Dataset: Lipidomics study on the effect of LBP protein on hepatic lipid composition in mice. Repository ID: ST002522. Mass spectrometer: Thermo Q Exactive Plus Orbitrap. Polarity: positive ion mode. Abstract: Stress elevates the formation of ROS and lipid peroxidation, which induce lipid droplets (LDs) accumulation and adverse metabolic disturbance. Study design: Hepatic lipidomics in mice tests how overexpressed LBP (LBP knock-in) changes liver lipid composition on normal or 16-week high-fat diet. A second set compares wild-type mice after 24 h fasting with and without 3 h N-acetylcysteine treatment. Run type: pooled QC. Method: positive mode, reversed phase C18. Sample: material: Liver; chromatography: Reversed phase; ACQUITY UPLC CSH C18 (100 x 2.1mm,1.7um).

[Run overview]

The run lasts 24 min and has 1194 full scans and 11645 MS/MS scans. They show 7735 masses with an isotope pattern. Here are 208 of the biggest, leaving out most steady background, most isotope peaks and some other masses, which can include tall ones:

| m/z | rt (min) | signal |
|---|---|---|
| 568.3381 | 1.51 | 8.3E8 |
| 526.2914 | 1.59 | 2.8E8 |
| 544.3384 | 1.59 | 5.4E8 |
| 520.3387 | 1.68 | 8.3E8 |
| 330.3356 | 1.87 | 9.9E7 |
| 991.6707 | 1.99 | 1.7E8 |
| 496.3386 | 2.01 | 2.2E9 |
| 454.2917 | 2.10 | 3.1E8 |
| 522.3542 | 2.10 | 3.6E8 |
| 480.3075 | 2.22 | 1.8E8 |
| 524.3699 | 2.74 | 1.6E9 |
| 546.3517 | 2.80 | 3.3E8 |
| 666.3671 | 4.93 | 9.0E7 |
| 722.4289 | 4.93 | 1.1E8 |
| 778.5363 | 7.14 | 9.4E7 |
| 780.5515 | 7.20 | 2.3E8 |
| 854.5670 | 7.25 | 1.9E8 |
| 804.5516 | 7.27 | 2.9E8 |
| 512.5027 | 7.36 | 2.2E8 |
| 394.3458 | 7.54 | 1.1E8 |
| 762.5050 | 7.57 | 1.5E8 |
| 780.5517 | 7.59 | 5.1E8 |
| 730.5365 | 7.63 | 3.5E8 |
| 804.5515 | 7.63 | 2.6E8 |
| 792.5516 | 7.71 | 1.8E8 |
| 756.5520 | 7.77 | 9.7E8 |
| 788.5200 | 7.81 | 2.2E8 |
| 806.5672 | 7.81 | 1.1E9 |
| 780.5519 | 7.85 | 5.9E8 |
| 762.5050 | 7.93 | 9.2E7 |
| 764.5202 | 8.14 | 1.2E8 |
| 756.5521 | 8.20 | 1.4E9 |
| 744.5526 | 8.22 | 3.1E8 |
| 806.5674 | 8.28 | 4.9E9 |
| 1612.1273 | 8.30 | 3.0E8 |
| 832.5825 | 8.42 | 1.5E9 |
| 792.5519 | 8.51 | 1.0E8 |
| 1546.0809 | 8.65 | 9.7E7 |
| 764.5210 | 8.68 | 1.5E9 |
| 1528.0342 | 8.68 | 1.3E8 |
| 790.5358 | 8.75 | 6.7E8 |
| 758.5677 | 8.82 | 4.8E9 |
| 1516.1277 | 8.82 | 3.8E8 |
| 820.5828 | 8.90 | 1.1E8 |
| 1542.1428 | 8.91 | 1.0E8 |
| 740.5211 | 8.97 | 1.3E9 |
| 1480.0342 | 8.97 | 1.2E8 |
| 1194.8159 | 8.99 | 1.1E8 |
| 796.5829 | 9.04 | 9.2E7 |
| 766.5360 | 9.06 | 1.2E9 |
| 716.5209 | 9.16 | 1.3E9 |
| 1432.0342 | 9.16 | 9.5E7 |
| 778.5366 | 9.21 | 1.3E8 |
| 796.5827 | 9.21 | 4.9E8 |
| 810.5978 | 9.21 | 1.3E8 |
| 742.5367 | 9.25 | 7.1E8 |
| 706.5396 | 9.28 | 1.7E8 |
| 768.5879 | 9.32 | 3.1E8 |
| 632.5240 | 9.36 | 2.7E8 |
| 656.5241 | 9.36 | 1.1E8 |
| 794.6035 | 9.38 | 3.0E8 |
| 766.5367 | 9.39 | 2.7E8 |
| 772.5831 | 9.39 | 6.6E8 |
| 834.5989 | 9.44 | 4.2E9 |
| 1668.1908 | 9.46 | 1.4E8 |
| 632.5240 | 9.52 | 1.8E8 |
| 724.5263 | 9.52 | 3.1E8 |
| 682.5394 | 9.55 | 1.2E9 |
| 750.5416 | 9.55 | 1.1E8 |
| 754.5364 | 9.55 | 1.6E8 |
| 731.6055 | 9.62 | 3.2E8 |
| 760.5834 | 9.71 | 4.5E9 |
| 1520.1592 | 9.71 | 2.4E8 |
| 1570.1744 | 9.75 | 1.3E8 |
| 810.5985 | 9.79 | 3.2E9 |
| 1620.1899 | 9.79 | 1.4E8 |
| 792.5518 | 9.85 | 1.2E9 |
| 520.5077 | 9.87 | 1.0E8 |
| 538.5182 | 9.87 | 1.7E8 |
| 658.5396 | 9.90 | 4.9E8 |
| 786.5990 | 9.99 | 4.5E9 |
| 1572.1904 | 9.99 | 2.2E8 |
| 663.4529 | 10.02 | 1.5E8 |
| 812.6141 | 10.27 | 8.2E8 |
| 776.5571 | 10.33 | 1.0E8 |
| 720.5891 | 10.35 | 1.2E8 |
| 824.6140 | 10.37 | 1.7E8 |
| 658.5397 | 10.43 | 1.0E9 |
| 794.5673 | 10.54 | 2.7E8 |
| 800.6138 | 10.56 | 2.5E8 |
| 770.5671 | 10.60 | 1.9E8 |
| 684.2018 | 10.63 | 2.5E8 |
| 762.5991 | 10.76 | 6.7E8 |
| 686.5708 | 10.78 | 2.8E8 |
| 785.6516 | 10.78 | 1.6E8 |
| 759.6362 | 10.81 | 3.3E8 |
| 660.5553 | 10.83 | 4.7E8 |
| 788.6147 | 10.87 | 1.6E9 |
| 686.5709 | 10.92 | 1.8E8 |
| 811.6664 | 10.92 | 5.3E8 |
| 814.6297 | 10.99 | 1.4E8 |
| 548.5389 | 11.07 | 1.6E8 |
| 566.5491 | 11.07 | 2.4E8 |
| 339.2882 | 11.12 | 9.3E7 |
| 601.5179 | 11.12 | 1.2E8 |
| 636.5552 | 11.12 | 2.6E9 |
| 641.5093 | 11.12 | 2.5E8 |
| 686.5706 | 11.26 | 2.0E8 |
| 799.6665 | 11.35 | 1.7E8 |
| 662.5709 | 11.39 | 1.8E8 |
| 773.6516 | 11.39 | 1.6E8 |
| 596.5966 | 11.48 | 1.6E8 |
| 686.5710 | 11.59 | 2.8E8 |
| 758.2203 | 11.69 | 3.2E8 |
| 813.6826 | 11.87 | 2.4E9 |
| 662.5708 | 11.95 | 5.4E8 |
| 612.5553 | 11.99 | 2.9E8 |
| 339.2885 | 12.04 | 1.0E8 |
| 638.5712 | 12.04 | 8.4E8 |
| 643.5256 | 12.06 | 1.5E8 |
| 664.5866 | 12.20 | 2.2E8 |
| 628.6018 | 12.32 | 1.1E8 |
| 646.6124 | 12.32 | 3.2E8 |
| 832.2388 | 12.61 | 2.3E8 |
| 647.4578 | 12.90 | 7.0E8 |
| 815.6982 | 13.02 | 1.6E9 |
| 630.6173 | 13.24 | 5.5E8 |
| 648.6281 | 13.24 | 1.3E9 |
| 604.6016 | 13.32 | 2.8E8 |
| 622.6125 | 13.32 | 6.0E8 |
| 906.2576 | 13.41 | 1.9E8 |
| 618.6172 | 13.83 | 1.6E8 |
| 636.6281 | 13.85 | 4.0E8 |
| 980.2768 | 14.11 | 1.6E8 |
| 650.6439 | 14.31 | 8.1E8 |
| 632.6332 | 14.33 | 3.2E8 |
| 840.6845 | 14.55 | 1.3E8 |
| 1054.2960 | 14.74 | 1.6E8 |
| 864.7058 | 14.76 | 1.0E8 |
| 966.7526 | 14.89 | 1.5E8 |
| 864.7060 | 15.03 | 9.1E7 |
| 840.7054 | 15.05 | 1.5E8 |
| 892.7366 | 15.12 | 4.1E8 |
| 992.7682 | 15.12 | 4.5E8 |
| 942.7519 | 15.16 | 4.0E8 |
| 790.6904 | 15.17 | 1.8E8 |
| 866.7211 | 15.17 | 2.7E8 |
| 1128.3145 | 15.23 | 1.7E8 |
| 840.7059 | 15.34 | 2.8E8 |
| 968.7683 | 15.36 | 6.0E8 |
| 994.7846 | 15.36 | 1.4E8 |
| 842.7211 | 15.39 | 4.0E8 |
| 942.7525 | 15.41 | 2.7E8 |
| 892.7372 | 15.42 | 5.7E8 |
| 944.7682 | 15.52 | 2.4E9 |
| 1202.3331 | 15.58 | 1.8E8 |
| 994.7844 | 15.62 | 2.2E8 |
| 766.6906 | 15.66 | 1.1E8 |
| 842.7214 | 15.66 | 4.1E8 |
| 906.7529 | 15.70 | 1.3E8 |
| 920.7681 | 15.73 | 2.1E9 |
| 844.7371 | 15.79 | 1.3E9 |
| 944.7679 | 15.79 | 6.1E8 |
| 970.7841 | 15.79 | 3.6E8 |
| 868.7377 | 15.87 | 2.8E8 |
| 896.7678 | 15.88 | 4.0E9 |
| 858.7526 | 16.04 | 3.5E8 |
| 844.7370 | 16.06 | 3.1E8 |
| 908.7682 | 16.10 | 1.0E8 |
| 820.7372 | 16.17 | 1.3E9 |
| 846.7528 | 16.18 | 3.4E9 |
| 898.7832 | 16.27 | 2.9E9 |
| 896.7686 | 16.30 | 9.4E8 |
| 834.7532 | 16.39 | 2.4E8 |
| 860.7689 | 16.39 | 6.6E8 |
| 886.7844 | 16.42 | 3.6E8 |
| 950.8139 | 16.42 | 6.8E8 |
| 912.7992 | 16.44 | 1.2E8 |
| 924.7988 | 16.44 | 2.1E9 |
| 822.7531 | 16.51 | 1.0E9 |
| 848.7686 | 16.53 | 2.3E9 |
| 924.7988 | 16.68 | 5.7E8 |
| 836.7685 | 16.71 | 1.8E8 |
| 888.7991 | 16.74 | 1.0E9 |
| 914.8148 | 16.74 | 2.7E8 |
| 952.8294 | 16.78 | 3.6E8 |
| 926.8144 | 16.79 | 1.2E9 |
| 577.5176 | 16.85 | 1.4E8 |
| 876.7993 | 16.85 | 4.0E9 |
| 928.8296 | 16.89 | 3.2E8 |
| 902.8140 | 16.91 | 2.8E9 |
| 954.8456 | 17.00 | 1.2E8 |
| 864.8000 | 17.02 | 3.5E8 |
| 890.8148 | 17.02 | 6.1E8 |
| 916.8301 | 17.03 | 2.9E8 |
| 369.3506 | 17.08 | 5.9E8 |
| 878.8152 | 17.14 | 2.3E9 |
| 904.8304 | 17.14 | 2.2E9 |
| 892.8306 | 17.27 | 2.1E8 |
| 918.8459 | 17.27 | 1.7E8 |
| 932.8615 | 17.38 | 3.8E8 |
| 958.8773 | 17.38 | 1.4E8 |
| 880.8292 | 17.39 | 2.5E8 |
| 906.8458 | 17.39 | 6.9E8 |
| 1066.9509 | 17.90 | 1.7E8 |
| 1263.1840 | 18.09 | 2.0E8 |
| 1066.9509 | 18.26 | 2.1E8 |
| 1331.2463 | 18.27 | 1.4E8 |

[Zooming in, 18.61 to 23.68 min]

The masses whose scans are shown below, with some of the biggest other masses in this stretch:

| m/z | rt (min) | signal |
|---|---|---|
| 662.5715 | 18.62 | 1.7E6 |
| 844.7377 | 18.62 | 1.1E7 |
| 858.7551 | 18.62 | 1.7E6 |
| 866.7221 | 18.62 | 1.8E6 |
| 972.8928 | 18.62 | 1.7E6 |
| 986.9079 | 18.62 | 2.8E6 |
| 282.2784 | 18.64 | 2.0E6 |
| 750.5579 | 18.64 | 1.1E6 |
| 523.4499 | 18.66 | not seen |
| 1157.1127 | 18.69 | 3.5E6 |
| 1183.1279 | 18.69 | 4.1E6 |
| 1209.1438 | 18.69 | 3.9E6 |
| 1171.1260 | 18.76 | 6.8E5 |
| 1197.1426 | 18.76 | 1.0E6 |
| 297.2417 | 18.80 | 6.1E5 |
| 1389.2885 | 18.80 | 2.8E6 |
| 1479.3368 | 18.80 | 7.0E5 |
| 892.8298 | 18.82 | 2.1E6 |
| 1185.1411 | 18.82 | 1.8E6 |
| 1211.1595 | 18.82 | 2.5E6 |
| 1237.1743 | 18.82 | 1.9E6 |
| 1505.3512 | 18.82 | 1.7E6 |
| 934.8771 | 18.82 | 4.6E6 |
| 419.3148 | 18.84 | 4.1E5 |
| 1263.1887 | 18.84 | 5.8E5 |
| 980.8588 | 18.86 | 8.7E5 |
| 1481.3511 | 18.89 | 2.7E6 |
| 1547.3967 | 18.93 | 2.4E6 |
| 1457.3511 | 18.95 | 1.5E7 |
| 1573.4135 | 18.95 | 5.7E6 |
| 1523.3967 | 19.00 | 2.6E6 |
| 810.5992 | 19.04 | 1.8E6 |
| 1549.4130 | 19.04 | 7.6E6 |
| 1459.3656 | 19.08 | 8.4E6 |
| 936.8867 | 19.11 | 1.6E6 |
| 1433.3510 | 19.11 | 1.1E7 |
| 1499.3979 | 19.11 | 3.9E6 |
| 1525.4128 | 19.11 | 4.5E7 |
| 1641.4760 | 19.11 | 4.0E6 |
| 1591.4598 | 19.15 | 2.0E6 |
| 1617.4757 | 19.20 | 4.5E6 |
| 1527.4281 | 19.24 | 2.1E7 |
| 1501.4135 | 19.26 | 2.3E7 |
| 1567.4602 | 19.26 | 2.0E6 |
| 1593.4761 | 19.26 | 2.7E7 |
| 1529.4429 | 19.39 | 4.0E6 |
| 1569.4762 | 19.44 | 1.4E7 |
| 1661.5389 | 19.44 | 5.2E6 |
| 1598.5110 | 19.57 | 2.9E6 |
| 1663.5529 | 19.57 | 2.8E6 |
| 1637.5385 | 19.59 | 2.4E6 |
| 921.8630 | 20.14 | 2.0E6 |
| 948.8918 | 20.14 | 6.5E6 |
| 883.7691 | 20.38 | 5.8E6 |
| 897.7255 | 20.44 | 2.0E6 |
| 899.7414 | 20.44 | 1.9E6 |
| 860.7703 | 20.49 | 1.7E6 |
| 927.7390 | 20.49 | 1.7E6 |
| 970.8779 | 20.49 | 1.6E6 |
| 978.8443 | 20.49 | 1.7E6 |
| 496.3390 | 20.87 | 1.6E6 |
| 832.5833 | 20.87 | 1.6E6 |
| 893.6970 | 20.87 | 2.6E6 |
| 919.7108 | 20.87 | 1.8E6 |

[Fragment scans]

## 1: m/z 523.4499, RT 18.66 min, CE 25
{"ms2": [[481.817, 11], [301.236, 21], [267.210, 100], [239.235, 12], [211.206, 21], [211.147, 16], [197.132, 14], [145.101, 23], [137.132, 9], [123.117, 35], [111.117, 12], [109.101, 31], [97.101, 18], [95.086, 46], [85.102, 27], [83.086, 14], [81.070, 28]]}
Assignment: Ion formula C36H59O2+; adduct and structure open. This scan alone may not settle the call. Confidence 0.92.
Assigned peaks:
- 81.070 C6H9+
- 83.086 C6H11+
- 85.102 C6H13+
- 95.086 C7H11+
- 97.101 C7H13+
- 109.101 C8H13+
- 111.117 C8H15+
- 123.117 C9H15+
- 137.132 C10H17+
- 145.101 C11H13+
- 197.132 C15H17+
- 211.206 C14H27O+

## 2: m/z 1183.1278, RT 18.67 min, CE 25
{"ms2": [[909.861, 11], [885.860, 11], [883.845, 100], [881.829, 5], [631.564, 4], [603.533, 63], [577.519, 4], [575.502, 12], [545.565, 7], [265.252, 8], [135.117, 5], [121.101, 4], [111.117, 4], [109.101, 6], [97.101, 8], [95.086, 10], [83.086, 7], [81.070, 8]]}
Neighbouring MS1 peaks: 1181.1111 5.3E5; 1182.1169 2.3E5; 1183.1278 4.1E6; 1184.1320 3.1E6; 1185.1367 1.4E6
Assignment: Ion formula C77H148NO6+; adduct and structure open.

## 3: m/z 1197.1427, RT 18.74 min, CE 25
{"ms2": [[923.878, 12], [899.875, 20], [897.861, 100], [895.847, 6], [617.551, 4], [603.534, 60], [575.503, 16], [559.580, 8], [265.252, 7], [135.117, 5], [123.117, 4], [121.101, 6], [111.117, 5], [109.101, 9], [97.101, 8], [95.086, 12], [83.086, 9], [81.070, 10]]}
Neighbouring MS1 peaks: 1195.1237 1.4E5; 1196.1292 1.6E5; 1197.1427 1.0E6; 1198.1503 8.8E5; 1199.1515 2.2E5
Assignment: Low-mass fragments fit 121.101 C9H13+, 109.101 C8H13+, 97.101 C7H13+, 95.086 C7H11+, 83.086 C6H11+, 81.070 C6H9+.

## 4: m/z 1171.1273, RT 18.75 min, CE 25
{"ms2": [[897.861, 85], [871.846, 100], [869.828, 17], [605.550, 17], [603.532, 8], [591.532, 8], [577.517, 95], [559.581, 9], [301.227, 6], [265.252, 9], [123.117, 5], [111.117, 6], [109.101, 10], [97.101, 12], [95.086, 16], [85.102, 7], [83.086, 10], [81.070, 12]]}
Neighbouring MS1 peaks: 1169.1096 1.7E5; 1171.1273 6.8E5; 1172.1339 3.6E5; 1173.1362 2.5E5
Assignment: C76H148NO6+; most likely C76H144O6 as [M+NH4]+. No structure assigned. Confidence 0.96.
Assigned peaks:
- 81.070 C6H9+
- 83.086 C6H11+
- 85.102 C6H13+
- 95.086 C7H11+
- 97.101 C7H13+
- 109.101 C8H13+
- 111.117 C8H15+
- 123.117 C9H15+
- 265.252 C18H33O+
- 871.846 C58H111O4+
- 897.861 C60H113O4+

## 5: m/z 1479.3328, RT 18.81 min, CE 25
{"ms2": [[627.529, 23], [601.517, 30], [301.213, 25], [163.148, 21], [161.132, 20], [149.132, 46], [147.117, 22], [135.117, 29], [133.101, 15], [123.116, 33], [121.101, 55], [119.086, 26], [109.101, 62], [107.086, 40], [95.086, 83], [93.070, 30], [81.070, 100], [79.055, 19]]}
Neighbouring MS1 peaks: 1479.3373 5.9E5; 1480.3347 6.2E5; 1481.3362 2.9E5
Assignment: Low-mass fragments fit 161.132 C12H17+, 149.132 C11H17+, 147.117 C11H15+, 135.117 C10H15+, 133.101 C10H13+, 123.116 C9H15+, 121.101 C9H13+, 119.086 C9H11+, 109.101 C8H13+, 107.086 C8H11+, 95.086 C7H11+, 93.070 C7H9+, 81.070 C6H9+, 79.055 C6H7+.

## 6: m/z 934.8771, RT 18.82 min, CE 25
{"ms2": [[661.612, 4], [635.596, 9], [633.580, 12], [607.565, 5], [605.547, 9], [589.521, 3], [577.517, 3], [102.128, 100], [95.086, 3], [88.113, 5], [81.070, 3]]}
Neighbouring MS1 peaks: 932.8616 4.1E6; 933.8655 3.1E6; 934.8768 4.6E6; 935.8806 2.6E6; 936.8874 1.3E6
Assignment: Ion formula C59H116NO6+; adduct and structure open. Confidence 0.98.
Assigned peaks:
- 607.565 C39H75O4+
- 633.580 C41H77O4+
- 635.596 C41H79O4+
- 661.612 C43H81O4+

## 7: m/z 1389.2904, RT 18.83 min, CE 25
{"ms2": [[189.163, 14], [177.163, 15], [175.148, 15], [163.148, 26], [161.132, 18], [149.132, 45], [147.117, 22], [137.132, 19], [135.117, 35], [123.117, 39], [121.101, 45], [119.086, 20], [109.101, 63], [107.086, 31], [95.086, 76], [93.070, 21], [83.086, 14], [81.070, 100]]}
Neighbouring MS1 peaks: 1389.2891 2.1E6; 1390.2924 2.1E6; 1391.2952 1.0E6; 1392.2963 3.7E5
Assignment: Low-mass fragments fit 163.148 C12H19+, 161.132 C12H17+, 149.132 C11H17+, 147.117 C11H15+, 137.132 C10H17+, 135.117 C10H15+, 123.117 C9H15+, 121.101 C9H13+, 119.086 C9H11+, 109.101 C8H13+, 107.086 C8H11+, 95.086 C7H11+, 93.070 C7H9+, 83.086 C6H11+, 81.070 C6H9+.

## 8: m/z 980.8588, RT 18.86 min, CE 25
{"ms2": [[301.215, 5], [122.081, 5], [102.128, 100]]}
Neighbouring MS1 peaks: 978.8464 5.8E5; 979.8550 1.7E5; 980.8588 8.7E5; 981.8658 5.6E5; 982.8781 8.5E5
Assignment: Tentative composition C63H114NO6+. Confidence 0.81.

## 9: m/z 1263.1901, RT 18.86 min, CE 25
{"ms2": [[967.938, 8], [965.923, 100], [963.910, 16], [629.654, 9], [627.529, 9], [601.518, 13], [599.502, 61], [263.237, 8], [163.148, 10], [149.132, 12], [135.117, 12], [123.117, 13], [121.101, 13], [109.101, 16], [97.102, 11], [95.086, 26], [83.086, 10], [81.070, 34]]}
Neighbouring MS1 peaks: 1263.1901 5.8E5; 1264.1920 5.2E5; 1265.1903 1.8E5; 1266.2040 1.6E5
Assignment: Low-mass fragments fit 163.148 C12H19+, 149.132 C11H17+, 135.117 C10H15+, 123.117 C9H15+, 121.101 C9H13+, 109.101 C8H13+, 97.102 C7H13+, 95.086 C7H11+, 83.086 C6H11+, 81.070 C6H9+.

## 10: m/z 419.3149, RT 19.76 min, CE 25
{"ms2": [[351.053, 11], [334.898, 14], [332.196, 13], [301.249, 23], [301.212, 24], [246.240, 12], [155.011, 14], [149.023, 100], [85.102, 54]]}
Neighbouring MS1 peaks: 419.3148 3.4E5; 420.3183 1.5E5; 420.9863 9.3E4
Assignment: Tentatively Diisononyl phthalate, CC(C)CCCCCCOC(=O)c1ccccc1C(=O)OCCCCCCC(C)C or a related isomer (C26H42O4, [M+H]+). Confidence 0.66.
Assigned peaks:
- 85.102 C6H13+
- 149.023 C8H5O3+
Chance of each structure for C26H42O4 [M+H]+:
- Diisononyl phthalate, CC(C)CCCCCCOC(=O)c1ccccc1C(=O)OCCCCCCC(C)C (46%)
- Octyl decyl phthalate, CCCCCCCCCCOC(=O)c1ccccc1C(=O)OCCCCCCCC (7%)
- Dinonyl phthalate, CCCCCCCCCOC(=O)c1ccccc1C(=O)OCCCCCCCCC (6%)
- bis(4,5-dimethylheptyl) benzene-1,2-dicarboxylate, CCC(C)C(C)CCCOC(=O)c1ccccc1C(=O)OCCCC(C)C(C)CC (5%)
- bis(4,5,5-trimethylhexyl) benzene-1,2-dicarboxylate, CC(CCCOC(=O)c1ccccc1C(=O)OCCCC(C)C(C)(C)C)C(C)(C)C (3%)
- something else (33%)

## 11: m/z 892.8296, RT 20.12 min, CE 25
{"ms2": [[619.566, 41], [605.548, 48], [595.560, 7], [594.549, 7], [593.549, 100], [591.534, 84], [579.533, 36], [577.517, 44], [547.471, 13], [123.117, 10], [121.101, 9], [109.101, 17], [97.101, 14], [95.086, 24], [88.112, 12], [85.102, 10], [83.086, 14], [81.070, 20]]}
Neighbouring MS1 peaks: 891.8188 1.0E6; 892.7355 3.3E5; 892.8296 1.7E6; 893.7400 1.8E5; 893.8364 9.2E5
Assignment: Ion formula C56H110NO6+; adduct and structure open. Confidence 1.00.
Assigned peaks:
- 81.070 C6H9+
- 83.086 C6H11+
- 85.102 C6H13+
- 95.086 C7H11+
- 97.101 C7H13+
- 109.101 C8H13+
- 121.101 C9H13+
- 123.117 C9H15+
- 591.534 C38H71O4+
- 593.549 C38H73O4+
- 594.549 C37H72NO4+
- 619.566 C40H75O4+

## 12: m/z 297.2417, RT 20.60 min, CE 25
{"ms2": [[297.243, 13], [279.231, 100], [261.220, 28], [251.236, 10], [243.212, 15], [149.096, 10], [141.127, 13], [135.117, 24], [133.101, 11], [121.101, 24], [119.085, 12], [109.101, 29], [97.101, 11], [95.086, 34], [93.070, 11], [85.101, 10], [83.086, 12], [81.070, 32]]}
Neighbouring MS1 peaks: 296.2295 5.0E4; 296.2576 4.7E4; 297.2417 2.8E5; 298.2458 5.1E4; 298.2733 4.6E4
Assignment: Ion formula C18H33O3+; adduct and structure open. Confidence 1.00.
Assigned peaks:
- 81.070 C6H9+
- 83.086 C6H11+
- 85.101 C6H13+
- 93.070 C7H9+
- 95.086 C7H11+
- 97.101 C7H13+
- 109.101 C8H13+
- 119.085 C9H11+
- 121.101 C9H13+
- 133.101 C10H13+
- 135.117 C10H15+
- 141.127 C9H17O+
- 149.096 C10H13O+
- 243.212 C18H27+ loss of 3 H2O
- 297.243 C18H33O3+ precursor

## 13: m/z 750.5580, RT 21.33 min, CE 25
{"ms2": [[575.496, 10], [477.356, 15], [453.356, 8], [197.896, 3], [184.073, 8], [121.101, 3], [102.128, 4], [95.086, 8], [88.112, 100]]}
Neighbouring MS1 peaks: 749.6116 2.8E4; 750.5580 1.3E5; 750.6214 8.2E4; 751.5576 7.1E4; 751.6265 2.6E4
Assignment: Low-mass fragments fit 95.086 C7H11+, 88.112 C5H14N+.

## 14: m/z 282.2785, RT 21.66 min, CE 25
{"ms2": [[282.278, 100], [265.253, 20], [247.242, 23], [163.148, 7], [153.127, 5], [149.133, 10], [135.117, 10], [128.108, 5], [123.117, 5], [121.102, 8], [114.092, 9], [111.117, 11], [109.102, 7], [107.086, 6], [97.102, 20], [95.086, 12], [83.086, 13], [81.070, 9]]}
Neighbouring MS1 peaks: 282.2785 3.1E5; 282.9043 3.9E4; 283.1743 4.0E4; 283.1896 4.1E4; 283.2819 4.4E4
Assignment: Tentative: FA 18:1 amide (C18H35NO, [M+H]+).
Assigned peaks:
- 81.070 C6H9+
- 83.086 C6H11+
- 95.086 C7H11+
- 97.102 C7H13+
- 107.086 C8H11+
- 109.102 C8H13+
- 111.117 C8H15+
- 114.092 C6H12NO+
- 121.102 C9H13+
- 123.117 C9H15+
- 128.108 C7H14NO+
- 135.117 C10H15+
- 149.133 C11H17+
- 153.127 C10H17O+
- 247.242 C18H31+ loss of H2O + NH3
- 265.253 C18H33O+ loss of NH3
- 282.278 C18H36NO+ precursor

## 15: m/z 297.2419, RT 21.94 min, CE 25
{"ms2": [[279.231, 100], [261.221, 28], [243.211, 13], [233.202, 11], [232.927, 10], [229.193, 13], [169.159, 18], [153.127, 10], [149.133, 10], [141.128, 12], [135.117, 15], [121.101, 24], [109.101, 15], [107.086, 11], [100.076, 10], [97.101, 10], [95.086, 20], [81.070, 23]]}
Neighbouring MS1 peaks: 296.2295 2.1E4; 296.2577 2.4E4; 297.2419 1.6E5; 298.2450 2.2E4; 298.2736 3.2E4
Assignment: Ion formula C18H33O3+; adduct and structure open. Confidence 1.00.
Assigned peaks:
- 81.070 C6H9+
- 95.086 C7H11+
- 97.101 C7H13+
- 107.086 C8H11+
- 109.101 C8H13+
- 121.101 C9H13+
- 135.117 C10H15+
- 141.128 C9H17O+
- 149.133 C11H17+
- 153.127 C10H17O+
- 169.159 C11H21O+
- 243.211 C18H27+ loss of 3 H2O
- 261.221 C18H29O+ loss of 2 H2O

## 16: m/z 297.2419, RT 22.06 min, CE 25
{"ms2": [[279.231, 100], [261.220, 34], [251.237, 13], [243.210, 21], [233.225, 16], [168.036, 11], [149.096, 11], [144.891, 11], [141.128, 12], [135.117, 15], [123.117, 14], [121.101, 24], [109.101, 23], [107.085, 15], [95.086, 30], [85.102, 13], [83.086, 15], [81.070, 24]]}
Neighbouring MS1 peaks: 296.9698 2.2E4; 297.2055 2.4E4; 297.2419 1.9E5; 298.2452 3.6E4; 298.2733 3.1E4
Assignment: Ion formula C18H33O3+; adduct and structure open. Confidence 1.00.
Assigned peaks:
- 81.070 C6H9+
- 83.086 C6H11+
- 85.102 C6H13+
- 95.086 C7H11+
- 107.085 C8H11+
- 109.101 C8H13+
- 121.101 C9H13+
- 123.117 C9H15+
- 135.117 C10H15+
- 141.128 C9H17O+
- 149.096 C10H13O+
- 251.237 C17H31O+ loss of CH2O2

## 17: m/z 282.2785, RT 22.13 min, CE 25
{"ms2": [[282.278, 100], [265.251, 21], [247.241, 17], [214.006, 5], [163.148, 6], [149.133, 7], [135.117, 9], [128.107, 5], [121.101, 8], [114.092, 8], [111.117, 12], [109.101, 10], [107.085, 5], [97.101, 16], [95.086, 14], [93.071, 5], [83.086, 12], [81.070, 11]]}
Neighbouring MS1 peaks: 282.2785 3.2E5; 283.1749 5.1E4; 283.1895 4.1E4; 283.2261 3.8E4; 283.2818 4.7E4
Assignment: Ion formula C18H36NO+; adduct and structure open. Confidence 1.00.
Assigned peaks:
- 81.070 C6H9+
- 83.086 C6H11+
- 93.071 C7H9+
- 95.086 C7H11+
- 97.101 C7H13+
- 107.085 C8H11+
- 109.101 C8H13+
- 111.117 C8H15+
- 114.092 C6H12NO+
- 121.101 C9H13+
- 128.107 C7H14NO+
- 135.117 C10H15+
- 149.133 C11H17+
- 247.241 C18H31+ loss of H2O + NH3
- 282.278 C18H36NO+ precursor

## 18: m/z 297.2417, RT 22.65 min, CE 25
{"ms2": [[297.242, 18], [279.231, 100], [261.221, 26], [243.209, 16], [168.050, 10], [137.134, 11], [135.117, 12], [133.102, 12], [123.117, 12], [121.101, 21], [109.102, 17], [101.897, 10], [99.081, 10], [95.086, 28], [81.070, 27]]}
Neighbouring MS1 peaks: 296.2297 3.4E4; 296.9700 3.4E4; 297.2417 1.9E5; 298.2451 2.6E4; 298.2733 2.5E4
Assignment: Ion formula C18H33O3+; adduct and structure open. Confidence 1.00.
Assigned peaks:
- 81.070 C6H9+
- 95.086 C7H11+
- 99.081 C6H11O+
- 109.102 C8H13+
- 121.101 C9H13+
- 123.117 C9H15+
- 133.102 C10H13+
- 135.117 C10H15+
- 261.221 C18H29O+ loss of 2 H2O
- 279.231 C18H31O2+ loss of H2O
- 297.242 C18H33O3+ precursor

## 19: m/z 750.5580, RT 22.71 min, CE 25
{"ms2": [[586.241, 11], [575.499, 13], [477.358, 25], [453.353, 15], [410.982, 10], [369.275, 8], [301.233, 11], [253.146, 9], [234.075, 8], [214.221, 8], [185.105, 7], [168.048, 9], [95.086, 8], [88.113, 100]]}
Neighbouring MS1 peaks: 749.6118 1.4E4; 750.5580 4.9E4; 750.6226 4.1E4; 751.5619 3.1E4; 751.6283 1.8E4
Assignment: Low-mass fragments fit 95.086 C7H11+, 88.113 C5H14N+.

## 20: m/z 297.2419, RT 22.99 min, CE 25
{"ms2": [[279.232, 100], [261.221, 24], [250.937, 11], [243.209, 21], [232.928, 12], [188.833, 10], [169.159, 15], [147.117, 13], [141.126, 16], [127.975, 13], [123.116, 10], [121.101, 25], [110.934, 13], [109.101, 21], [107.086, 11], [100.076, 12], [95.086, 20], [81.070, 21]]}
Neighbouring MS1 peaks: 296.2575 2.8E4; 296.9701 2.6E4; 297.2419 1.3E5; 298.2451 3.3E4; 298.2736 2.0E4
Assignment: Ion formula C18H33O3+; adduct and structure open. Confidence 1.00.
Assigned peaks:
- 81.070 C6H9+
- 95.086 C7H11+
- 107.086 C8H11+
- 109.101 C8H13+
- 121.101 C9H13+
- 147.117 C11H15+
- 169.159 C11H21O+
- 261.221 C18H29O+ loss of 2 H2O
- 279.232 C18H31O2+ loss of H2O

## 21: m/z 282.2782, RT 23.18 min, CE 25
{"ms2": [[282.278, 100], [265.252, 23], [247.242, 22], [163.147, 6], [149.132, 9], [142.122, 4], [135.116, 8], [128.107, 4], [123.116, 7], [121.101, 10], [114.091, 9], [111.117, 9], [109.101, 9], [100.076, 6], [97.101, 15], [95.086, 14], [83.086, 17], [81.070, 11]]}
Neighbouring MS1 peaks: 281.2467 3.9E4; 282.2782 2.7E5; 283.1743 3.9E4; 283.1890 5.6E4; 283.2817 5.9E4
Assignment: Ion formula C18H36NO+; adduct and structure open. Confidence 1.00.
Assigned peaks:
- 81.070 C6H9+
- 83.086 C6H11+
- 95.086 C7H11+
- 97.101 C7H13+
- 100.076 C5H10NO+
- 109.101 C8H13+
- 111.117 C8H15+
- 114.091 C6H12NO+
- 121.101 C9H13+
- 123.116 C9H15+
- 128.107 C7H14NO+
- 135.116 C10H15+
- 142.122 C8H16NO+
- 149.132 C11H17+
- 247.242 C18H31+ loss of H2O + NH3
- 282.278 C18H36NO+ precursor

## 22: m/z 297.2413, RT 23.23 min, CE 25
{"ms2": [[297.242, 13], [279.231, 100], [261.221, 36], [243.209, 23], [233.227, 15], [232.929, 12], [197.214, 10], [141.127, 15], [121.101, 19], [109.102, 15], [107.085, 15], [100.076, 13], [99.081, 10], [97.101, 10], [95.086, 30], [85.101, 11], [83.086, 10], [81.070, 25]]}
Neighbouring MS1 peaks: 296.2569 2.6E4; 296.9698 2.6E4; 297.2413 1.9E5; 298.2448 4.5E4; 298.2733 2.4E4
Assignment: Ion formula C18H33O3+; adduct and structure open. Confidence 1.00.
Assigned peaks:
- 81.070 C6H9+
- 83.086 C6H11+
- 85.101 C6H13+
- 95.086 C7H11+
- 97.101 C7H13+
- 99.081 C6H11O+
- 107.085 C8H11+
- 109.102 C8H13+
- 121.101 C9H13+
- 233.227 C17H29+ loss of CH2O2 + H2O
- 261.221 C18H29O+ loss of 2 H2O
- 279.231 C18H31O2+ loss of H2O
- 297.242 C18H33O3+ precursor

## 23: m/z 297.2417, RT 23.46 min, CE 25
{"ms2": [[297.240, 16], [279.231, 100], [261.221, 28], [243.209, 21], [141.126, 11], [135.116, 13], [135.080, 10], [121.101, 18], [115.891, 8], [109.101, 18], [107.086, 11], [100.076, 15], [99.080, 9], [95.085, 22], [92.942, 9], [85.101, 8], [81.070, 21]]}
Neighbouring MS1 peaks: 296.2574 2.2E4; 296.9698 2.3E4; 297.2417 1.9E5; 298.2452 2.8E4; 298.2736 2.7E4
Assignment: Ion formula C18H33O3+; adduct and structure open.

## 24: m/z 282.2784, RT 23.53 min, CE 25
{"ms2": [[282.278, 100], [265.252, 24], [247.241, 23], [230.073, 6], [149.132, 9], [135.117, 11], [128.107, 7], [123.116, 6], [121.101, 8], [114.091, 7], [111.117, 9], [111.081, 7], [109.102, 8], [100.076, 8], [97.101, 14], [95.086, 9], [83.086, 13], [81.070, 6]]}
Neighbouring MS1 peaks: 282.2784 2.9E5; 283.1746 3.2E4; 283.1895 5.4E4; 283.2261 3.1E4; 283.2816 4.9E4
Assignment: Ion formula C18H36NO+; adduct and structure open. Confidence 1.00.
Assigned peaks:
- 81.070 C6H9+
- 83.086 C6H11+
- 95.086 C7H11+
- 97.101 C7H13+
- 100.076 C5H10NO+
- 109.102 C8H13+
- 111.081 C7H11O+
- 111.117 C8H15+
- 114.091 C6H12NO+
- 121.101 C9H13+
- 123.116 C9H15+
- 128.107 C7H14NO+
- 135.117 C10H15+
- 149.132 C11H17+
- 282.278 C18H36NO+ precursor

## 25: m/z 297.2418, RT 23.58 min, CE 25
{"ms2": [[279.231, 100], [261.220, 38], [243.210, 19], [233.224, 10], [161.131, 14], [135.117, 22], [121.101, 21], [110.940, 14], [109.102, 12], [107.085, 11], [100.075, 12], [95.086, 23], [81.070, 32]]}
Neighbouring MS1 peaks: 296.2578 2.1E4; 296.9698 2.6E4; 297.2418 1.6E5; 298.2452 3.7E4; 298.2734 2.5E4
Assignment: Ion formula C18H33O3+; adduct and structure open. Confidence 1.00.
Assigned peaks:
- 81.070 C6H9+
- 95.086 C7H11+
- 107.085 C8H11+
- 109.102 C8H13+
- 121.101 C9H13+
- 135.117 C10H15+
- 279.231 C18H31O2+ loss of H2O

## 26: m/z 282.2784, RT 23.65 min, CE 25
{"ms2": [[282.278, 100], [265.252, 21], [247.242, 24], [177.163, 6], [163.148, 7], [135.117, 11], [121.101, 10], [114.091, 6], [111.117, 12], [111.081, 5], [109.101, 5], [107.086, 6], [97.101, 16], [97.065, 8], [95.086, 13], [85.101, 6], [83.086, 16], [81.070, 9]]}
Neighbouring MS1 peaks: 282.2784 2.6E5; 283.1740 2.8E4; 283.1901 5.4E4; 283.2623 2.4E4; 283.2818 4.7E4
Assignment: Ion formula C18H36NO+; adduct and structure open. Confidence 1.00. Class: Fatty Acyls.
Assigned peaks:
- 81.070 C6H9+
- 83.086 C6H11+
- 85.101 C6H13+
- 95.086 C7H11+
- 97.065 C6H9O+
- 97.101 C7H13+
- 107.086 C8H11+
- 109.101 C8H13+
- 111.081 C7H11O+
- 111.117 C8H15+
- 114.091 C6H12NO+
- 121.101 C9H13+
- 135.117 C10H15+
- 247.242 C18H31+ loss of H2O + NH3
- 282.278 C18H36NO+ precursor

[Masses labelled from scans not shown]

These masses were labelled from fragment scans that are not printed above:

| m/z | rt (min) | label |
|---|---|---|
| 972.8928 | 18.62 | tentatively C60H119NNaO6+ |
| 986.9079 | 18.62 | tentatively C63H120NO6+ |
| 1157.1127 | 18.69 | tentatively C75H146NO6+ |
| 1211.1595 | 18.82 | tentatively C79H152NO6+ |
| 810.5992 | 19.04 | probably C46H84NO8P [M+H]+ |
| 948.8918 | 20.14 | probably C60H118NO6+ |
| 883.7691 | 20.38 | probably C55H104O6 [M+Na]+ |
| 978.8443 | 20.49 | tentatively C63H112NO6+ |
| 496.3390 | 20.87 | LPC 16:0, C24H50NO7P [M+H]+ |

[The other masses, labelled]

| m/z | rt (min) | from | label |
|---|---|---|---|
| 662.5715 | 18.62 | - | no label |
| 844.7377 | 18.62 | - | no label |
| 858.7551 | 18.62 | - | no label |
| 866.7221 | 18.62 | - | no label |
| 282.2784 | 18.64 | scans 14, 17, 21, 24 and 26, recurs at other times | tentatively FA 18:1 amide or an isomer, C18H35NO [M+H]+, usually a lab contaminant (perhaps background, or a peak's tail) |
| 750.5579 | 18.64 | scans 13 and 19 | no label |
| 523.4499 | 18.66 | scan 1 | probably C36H59O2+ (not in the survey scan, so doubtful) |
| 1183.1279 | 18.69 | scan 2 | probably C77H148NO6+ |
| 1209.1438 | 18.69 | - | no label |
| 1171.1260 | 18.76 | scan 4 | probably C76H144O6 [M+NH4]+ |
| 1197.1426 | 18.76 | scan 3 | no label |
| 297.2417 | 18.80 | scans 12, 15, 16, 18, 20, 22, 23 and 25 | C18H33O3+ |
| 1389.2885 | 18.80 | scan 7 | no label |
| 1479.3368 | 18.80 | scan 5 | no label |
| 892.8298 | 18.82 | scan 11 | C56H110NO6+ |
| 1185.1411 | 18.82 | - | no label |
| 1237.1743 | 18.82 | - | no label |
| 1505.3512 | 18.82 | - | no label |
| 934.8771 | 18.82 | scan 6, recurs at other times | C59H116NO6+ (perhaps background, or a peak's tail) |
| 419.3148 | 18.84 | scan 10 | tentatively Diisononyl phthalate or an isomer, C26H42O4 [M+H]+, usually a lab contaminant |
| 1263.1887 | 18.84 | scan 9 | no label |
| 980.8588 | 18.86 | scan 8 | tentatively C63H114NO6+ |
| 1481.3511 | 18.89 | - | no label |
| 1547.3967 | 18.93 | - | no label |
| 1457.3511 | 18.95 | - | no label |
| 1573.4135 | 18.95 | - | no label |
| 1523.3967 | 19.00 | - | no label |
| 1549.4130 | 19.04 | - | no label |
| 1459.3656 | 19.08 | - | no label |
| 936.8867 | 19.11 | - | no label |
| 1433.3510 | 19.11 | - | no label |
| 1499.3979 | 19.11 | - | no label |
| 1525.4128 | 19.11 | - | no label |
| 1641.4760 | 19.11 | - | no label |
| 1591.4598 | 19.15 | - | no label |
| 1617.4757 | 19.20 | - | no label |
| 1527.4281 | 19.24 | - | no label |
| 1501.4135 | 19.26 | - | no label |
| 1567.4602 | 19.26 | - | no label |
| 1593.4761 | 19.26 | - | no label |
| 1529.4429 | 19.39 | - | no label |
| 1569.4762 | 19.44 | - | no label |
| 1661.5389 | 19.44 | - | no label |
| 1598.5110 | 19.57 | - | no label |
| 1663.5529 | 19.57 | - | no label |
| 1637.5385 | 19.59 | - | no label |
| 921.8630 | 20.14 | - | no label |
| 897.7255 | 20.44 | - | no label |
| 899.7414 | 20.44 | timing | probably [M+K]+ of the molecule that gives 883.7691 (C55H104O6) |
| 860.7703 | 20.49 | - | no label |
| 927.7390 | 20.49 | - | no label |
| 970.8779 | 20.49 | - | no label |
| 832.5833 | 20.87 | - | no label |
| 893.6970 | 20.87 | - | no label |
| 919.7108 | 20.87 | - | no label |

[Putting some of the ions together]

- At 20.38 min, 2 masses probably come from one molecule, C55H104O6: 883.7691 [M+Na]+ and 899.7414 [M+K]+.